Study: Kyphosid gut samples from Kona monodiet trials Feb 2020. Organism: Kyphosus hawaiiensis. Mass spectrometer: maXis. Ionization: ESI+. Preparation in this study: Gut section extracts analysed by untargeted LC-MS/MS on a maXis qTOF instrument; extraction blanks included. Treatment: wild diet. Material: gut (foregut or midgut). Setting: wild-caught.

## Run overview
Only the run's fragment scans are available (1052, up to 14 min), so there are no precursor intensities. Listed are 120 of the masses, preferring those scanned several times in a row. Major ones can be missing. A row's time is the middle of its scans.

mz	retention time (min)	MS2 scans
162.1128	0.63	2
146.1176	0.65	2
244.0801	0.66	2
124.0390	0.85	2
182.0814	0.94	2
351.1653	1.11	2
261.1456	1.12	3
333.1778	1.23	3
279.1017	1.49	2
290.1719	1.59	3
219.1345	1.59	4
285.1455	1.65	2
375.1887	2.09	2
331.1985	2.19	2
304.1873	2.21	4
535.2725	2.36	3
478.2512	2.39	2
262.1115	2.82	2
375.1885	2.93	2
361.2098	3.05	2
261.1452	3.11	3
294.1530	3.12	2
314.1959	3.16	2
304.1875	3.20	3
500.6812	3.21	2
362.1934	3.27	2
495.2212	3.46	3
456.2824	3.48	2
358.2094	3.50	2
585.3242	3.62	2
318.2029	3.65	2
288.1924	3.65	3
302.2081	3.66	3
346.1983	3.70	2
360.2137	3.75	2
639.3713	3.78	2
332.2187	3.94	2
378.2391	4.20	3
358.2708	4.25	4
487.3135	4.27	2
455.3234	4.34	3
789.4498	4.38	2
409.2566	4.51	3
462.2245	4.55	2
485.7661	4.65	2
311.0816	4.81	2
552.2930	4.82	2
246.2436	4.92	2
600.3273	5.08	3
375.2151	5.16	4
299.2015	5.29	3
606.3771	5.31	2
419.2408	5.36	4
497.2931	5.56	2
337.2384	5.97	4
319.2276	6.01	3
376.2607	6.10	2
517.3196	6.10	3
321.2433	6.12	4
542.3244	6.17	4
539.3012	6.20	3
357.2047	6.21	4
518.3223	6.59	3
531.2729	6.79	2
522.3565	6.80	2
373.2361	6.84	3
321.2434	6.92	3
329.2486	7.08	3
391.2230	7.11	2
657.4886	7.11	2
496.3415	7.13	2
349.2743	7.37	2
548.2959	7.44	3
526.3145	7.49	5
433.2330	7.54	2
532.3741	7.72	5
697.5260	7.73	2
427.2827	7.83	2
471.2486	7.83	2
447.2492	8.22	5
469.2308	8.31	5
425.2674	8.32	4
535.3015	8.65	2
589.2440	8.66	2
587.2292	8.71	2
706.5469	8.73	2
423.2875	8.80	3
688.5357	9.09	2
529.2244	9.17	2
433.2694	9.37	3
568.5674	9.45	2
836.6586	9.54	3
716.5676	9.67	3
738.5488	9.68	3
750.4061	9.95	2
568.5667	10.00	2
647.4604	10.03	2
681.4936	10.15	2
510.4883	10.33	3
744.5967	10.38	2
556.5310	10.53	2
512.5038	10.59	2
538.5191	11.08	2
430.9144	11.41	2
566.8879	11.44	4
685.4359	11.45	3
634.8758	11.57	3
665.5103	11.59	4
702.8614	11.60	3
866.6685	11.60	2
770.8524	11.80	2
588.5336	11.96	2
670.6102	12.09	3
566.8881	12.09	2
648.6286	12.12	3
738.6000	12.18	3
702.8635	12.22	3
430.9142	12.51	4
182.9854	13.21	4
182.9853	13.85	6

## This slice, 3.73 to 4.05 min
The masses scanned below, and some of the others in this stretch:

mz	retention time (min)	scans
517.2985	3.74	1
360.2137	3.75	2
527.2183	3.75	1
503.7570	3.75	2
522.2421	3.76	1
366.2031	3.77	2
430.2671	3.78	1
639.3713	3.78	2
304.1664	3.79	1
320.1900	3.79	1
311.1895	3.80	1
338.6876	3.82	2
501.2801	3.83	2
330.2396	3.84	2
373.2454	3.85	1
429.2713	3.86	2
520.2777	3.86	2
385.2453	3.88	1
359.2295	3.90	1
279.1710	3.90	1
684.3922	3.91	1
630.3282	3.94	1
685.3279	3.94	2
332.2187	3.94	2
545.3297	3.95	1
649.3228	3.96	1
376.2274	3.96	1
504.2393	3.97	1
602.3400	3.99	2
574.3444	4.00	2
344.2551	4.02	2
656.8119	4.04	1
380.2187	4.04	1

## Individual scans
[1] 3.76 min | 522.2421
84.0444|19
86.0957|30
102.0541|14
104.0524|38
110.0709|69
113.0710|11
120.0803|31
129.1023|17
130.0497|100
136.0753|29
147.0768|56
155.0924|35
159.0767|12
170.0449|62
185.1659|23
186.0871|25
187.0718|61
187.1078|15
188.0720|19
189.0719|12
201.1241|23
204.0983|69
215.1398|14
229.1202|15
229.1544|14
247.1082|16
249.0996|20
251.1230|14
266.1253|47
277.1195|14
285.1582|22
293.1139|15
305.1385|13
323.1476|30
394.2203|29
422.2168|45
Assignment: Low-mass fragments fit 130.0497 C5H8NO3+, 129.1023 C6H13N2O+, 120.0803 C8H10N+, 113.0710 C5H9N2O+, 102.0541 C4H8NO2+, 86.0957 C5H12N+, 84.0444 C4H6NO+. Possible markers: 120.0803 (phenylalanine immonium), 86.0957 (leucine or isoleucine immonium), 84.0444 (glutamate or glutamine fragment).

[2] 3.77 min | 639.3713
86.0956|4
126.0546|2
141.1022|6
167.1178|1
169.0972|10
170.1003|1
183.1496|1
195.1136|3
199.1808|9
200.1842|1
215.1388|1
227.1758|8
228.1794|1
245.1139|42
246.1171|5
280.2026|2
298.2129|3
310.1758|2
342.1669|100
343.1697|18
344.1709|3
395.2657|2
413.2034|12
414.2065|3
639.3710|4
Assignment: Ion C30H51N6O9+, likely [M+H]+ of C30H50N6O9; structure open. Estimated probability 0.97.
Peaks:
639.3710 C30H51N6O9+ precursor
227.1758 C12H23N2O2+
199.1808 C11H23N2O+
169.0972 C8H13N2O2+
141.1022 C7H13N2O+

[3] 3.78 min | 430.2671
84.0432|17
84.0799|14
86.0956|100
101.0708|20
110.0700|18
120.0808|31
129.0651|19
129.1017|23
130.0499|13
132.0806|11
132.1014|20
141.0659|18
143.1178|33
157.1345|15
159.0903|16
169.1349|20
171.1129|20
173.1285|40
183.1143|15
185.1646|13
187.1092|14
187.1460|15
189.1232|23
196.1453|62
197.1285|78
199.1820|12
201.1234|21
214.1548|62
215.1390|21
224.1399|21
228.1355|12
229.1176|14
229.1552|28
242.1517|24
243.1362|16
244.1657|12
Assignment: Ion C19H36N5O6+, likely [M+H]+ of C19H35N5O6; structure open. Estimated probability 0.96.
Ranked candidates for C19H35N5O6 [M+H]+:
0.15 CC(C)CC(NC(=O)C(N)CCC(N)=O)C(=O)NC(CC(C)C)C(=O)NCC(=O)O
0.85 something else
Peaks:
244.1657 C11H22N3O3+
243.1362 C16H19O2+
229.1552 C11H21N2O3+
229.1176 C10H17N2O4+
215.1390 C10H19N2O3+
214.1548 C10H20N3O2+
201.1234 C9H17N2O3+
197.1285 C10H17N2O2+
189.1232 C8H17N2O3+
187.1092 C11H13N3+•
185.1646 C10H21N2O+
173.1285 C8H17N2O2+
171.1129 C8H15N2O2+
159.0903 C10H11N2+
143.1178 C7H15N2O+
141.0659 C6H9N2O2+
132.1014 C6H14NO2+
132.0806 C9H10N+
130.0499 C5H8NO3+
129.1017 C6H13N2O+
129.0651 C5H9N2O2+
120.0808 C8H10N+
110.0700 C5H8N3+
101.0708 C4H9N2O+
86.0956 C5H12N+
84.0799 C5H10N+

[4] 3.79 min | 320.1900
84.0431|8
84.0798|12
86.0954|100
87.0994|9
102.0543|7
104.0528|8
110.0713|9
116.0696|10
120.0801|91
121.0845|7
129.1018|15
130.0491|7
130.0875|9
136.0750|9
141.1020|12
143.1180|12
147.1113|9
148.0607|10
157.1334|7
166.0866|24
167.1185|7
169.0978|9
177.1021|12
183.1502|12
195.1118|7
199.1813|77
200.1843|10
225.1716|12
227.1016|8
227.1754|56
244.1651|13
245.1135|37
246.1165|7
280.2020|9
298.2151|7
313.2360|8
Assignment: Low-mass fragments fit 130.0491 C5H8NO3+, 120.0801 C8H10N+, 116.0696 C5H10NO2+, 102.0543 C4H8NO2+, 86.0954 C5H12N+, 84.0798 C5H10N+. Possible markers: 120.0801 (phenylalanine immonium), 86.0954 (leucine or isoleucine immonium).

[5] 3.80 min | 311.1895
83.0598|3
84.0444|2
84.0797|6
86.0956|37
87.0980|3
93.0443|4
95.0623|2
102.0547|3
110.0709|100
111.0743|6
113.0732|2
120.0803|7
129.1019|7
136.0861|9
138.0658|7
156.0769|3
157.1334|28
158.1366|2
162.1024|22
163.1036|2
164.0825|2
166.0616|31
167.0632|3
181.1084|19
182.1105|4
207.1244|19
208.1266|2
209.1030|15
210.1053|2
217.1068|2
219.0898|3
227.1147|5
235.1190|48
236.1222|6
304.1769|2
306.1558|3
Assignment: Low-mass fragments fit 157.1334 C8H17N2O+, 136.0861 C7H10N3+, 120.0803 C8H10N+, 86.0956 C5H12N+, 84.0797 C5H10N+. Possible markers: 86.0956 (leucine or isoleucine immonium).

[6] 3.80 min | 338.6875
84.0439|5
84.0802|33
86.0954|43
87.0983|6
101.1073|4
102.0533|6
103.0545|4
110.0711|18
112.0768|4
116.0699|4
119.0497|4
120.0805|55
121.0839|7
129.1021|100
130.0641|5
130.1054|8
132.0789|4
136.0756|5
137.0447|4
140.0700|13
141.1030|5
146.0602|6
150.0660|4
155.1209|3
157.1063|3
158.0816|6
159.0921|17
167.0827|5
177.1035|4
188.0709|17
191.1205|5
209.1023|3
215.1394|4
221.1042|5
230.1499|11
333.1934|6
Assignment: Low-mass fragments fit 136.0756 C8H10NO+, 129.1021 C6H13N2O+, 120.0805 C8H10N+, 86.0954 C5H12N+, 84.0802 C5H10N+, 84.0439 C4H6NO+. Possible markers: 120.0805 (phenylalanine immonium), 86.0954 (leucine or isoleucine immonium), 84.0802 (lysine or pipecolate immonium).

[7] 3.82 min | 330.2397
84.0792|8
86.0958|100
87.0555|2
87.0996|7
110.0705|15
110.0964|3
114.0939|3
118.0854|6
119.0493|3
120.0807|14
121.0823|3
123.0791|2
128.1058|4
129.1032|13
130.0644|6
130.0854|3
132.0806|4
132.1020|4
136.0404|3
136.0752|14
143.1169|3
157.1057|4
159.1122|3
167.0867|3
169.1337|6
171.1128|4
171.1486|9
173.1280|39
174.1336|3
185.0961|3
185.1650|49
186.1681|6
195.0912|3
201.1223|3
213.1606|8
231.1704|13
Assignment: Ion C16H32N3O4+, likely [M+H]+ of C16H31N3O4; structure open. Estimated probability 0.95.
Peaks:
231.1704 C11H23N2O3+ loss of C5H9NO
185.1650 C10H21N2O+
173.1280 C8H17N2O2+
171.1486 C9H19N2O+
171.1128 C8H15N2O2+
169.1337 C9H17N2O+
136.0752 C8H10NO+
132.0806 C9H10N+
130.0644 C9H8N+
120.0807 C8H10N+
118.0854 C5H12NO2+
110.0705 C5H8N3+
86.0958 C5H12N+

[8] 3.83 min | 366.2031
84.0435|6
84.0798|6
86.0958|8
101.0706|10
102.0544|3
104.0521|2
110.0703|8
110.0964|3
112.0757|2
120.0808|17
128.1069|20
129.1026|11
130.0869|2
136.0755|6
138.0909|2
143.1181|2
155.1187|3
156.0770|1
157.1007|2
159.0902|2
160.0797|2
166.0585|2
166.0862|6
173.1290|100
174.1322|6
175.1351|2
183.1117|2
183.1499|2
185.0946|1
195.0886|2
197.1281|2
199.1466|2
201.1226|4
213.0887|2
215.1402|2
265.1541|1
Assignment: Ion C18H28N3O5+, likely [M+H]+ of C18H27N3O5; structure open. Estimated probability 0.95.
Ranked candidates for C18H27N3O5 [M+H]+:
0.53 Thr-Val-Phe, CC(C)C(NC(=O)C(N)C(C)O)C(=O)NC(Cc1ccccc1)C(=O)O
0.47 something else
Peaks:
173.1290 C8H17N2O2+
166.0862 C9H12NO2+
136.0755 C8H10NO+
129.1026 C6H13N2O+
128.1069 C7H14NO+
120.0808 C8H10N+
110.0703 C5H8N3+
101.0706 C4H9N2O+
86.0958 C5H12N+
84.0798 C5H10N+
84.0435 C4H6NO+

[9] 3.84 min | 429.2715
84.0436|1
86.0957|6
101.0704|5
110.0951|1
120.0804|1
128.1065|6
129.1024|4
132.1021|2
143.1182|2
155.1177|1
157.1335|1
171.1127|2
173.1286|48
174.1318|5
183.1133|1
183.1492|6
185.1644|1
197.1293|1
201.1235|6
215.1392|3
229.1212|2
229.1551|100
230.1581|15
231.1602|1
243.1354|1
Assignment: Ion C20H37N4O6+, likely [M+H]+ of C20H36N4O6; structure open. Estimated probability 0.99.
Ranked candidates for C20H36N4O6 [M+H]+:
0.07 CCC(C)C(NC(=O)C1CCCN1C(=O)C(NC(=O)C(N)C(C)O)C(C)C)C(=O)O (in silico)
0.06 CC(C)CC(NC(=O)C1CCCN1C(=O)C(NC(=O)C(N)C(C)O)C(C)C)C(=O)O (in silico)
0.87 something else
Peaks:
229.1551 C11H21N2O3+
201.1235 C9H17N2O3+
183.1492 C10H19N2O+
173.1286 C8H17N2O2+
129.1024 C6H13N2O+
128.1065 C7H14NO+
101.0704 C4H9N2O+
86.0957 C5H12N+

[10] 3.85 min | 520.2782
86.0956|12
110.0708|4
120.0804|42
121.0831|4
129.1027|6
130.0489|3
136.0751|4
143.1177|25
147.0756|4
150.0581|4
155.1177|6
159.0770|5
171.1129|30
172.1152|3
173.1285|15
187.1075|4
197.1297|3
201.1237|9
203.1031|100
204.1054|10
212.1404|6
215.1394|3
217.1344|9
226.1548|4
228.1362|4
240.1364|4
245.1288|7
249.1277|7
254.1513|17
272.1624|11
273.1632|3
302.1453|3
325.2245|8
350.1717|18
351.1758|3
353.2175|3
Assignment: Ion C25H38N5O7+, likely [M+H]+ of C25H37N5O7; structure open. Estimated probability 0.94.
Peaks:
249.1277 C18H17O+
245.1288 C14H17N2O2+
203.1031 C8H15N2O4+
201.1237 C9H17N2O3+
187.1075 C8H15N2O3+
173.1285 C8H17N2O2+
171.1129 C8H15N2O2+
155.1177 C8H15N2O+
143.1177 C7H15N2O+
136.0751 C8H10NO+
129.1027 C6H13N2O+
120.0804 C8H10N+
110.0708 C5H8N3+
86.0956 C5H12N+

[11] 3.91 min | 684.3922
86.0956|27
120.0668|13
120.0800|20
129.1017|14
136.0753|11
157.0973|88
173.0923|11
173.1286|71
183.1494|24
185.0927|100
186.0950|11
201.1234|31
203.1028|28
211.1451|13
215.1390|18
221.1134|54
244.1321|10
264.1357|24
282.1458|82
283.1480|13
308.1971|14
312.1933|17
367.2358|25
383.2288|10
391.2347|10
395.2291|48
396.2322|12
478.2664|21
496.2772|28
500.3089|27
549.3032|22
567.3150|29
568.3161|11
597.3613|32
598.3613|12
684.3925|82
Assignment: Ion C31H54N7O10+, likely [M+H]+ of C31H53N7O10; structure open. This scan alone may not settle the call. Estimated probability 0.85.
Peaks:
684.3925 C31H54N7O10+ precursor
383.2288 C18H31N4O5+
367.2358 C23H31N2O2+
282.1458 C14H16N7+
244.1321 C15H18NO2+
215.1390 C10H19N2O3+
201.1234 C9H17N2O3+
183.1494 C10H19N2O+
173.1286 C8H17N2O2+
173.0923 C7H13N2O3+
157.0973 C7H13N2O2+
136.0753 C8H10NO+
129.1017 C6H13N2O+
120.0800 C8H10N+
120.0668 C7H8N2+•
86.0956 C5H12N+

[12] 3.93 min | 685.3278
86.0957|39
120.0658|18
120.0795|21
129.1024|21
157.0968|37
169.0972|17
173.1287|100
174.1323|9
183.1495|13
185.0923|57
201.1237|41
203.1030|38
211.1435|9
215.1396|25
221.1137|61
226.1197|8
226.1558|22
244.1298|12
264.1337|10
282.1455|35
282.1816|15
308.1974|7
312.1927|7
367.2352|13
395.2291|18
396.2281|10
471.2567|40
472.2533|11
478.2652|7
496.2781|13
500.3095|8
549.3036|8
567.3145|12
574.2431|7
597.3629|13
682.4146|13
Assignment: Low-mass fragments fit 129.1024 C6H13N2O+, 120.0658 C4H10NO3+, 86.0957 C5H12N+. Possible markers: 86.0957 (leucine or isoleucine immonium).

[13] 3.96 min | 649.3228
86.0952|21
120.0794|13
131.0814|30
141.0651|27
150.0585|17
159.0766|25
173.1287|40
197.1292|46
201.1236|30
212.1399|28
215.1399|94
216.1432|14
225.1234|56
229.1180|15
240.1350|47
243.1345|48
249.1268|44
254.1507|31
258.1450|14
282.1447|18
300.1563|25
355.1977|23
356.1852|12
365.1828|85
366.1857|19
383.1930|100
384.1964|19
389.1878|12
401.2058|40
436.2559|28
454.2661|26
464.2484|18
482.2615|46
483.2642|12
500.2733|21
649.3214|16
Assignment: Ion C27H49N6O10S+, likely [M+H]+ of C27H48N6O10S; structure open. Estimated probability 0.90.
Peaks:
649.3214 C27H49N6O10S+ precursor
500.2733 C19H42N5O8S+
401.2058 C14H33N4O7S+
389.1878 C12H29N4O10+
355.1977 C16H27N4O5+
282.1447 C13H20N3O4+
258.1450 C11H20N3O4+
225.1234 C11H17N2O3+
215.1399 C13H17N3+•
201.1236 C9H17N2O3+
173.1287 C8H17N2O2+
159.0766 C6H11N2O3+
150.0585 C5H12NO2S+
141.0651 C6H9N2O2+
131.0814 C5H11N2O2+
86.0952 C5H12N+

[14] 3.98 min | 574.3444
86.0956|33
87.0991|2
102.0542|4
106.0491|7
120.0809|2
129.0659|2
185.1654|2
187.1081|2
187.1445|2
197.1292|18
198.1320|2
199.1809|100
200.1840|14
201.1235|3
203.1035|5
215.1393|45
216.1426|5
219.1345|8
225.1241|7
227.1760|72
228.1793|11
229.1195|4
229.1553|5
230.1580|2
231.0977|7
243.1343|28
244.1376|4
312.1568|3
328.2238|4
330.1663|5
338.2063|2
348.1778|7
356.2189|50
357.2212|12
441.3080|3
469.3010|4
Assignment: Ion C26H48N5O9+, likely [M+H]+ of C26H47N5O9; structure open. Estimated probability 1.00.
Peaks:
469.3010 C23H41N4O6+
243.1343 C11H19N2O4+
231.0977 C9H15N2O5+
229.1553 C11H21N2O3+
227.1760 C12H23N2O2+
219.1345 C9H19N2O4+
215.1393 C10H19N2O3+
199.1809 C11H23N2O+
106.0491 C3H8NO3+
86.0956 C5H12N+

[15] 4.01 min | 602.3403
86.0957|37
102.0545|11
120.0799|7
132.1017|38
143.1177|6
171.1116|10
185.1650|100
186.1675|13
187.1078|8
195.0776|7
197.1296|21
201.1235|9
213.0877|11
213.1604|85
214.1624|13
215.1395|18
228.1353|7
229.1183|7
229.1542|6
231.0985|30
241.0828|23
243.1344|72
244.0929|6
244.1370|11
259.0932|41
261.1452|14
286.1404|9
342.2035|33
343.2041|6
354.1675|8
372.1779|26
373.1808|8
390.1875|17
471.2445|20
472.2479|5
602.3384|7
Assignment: Ion C27H48N5O10+, likely [M+H]+ of C27H47N5O10; structure open. Estimated probability 0.99.
Peaks:
602.3384 C27H48N5O10+ precursor
471.2445 C21H35N4O8+
372.1779 C18H28O8+•
261.1452 C11H21N2O5+
259.0932 C10H15N2O6+
244.0929 C9H14N3O5+
243.1344 C11H19N2O4+
241.0828 C13H11N3O2+•
231.0985 C12H13N3O2+•
229.1542 C11H21N2O3+
229.1183 C10H17N2O4+
215.1395 C10H19N2O3+
213.1604 C11H21N2O2+
213.0877 C12H11N3O+•
201.1235 C9H17N2O3+
187.1078 C8H15N2O3+
185.1650 C10H21N2O+
171.1116 C8H15N2O2+
143.1177 C7H15N2O+
132.1017 C6H14NO2+
120.0799 C8H10N+
102.0545 C4H8NO2+
86.0957 C5H12N+

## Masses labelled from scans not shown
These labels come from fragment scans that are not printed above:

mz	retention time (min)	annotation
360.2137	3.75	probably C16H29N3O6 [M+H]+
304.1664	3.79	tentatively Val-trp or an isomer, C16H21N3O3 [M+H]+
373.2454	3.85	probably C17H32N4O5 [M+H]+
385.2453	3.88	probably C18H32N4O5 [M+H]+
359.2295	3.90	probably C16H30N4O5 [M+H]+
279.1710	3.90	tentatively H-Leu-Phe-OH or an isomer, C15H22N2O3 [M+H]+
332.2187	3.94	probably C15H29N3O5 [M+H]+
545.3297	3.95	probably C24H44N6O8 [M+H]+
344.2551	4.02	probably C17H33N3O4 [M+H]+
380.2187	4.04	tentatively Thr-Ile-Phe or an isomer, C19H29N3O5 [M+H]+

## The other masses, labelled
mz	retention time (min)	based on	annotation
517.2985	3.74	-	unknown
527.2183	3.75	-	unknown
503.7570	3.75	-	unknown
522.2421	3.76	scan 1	unknown
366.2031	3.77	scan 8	probably C18H27N3O5 [M+H]+
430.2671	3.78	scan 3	probably C19H35N5O6 [M+H]+
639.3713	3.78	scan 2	probably C30H50N6O9 [M+H]+
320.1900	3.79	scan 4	unknown
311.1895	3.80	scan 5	unknown
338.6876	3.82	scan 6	unknown
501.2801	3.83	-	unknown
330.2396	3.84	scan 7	probably C16H31N3O4 [M+H]+
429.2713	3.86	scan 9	probably C20H36N4O6 [M+H]+
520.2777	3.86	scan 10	probably C25H37N5O7 [M+H]+
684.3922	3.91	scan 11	probably C31H53N7O10 [M+H]+
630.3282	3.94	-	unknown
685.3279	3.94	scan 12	unknown
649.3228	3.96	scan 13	probably C27H48N6O10S [M+H]+
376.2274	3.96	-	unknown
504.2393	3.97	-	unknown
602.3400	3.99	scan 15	probably C27H47N5O10 [M+H]+
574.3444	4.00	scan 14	probably C26H47N5O9 [M+H]+
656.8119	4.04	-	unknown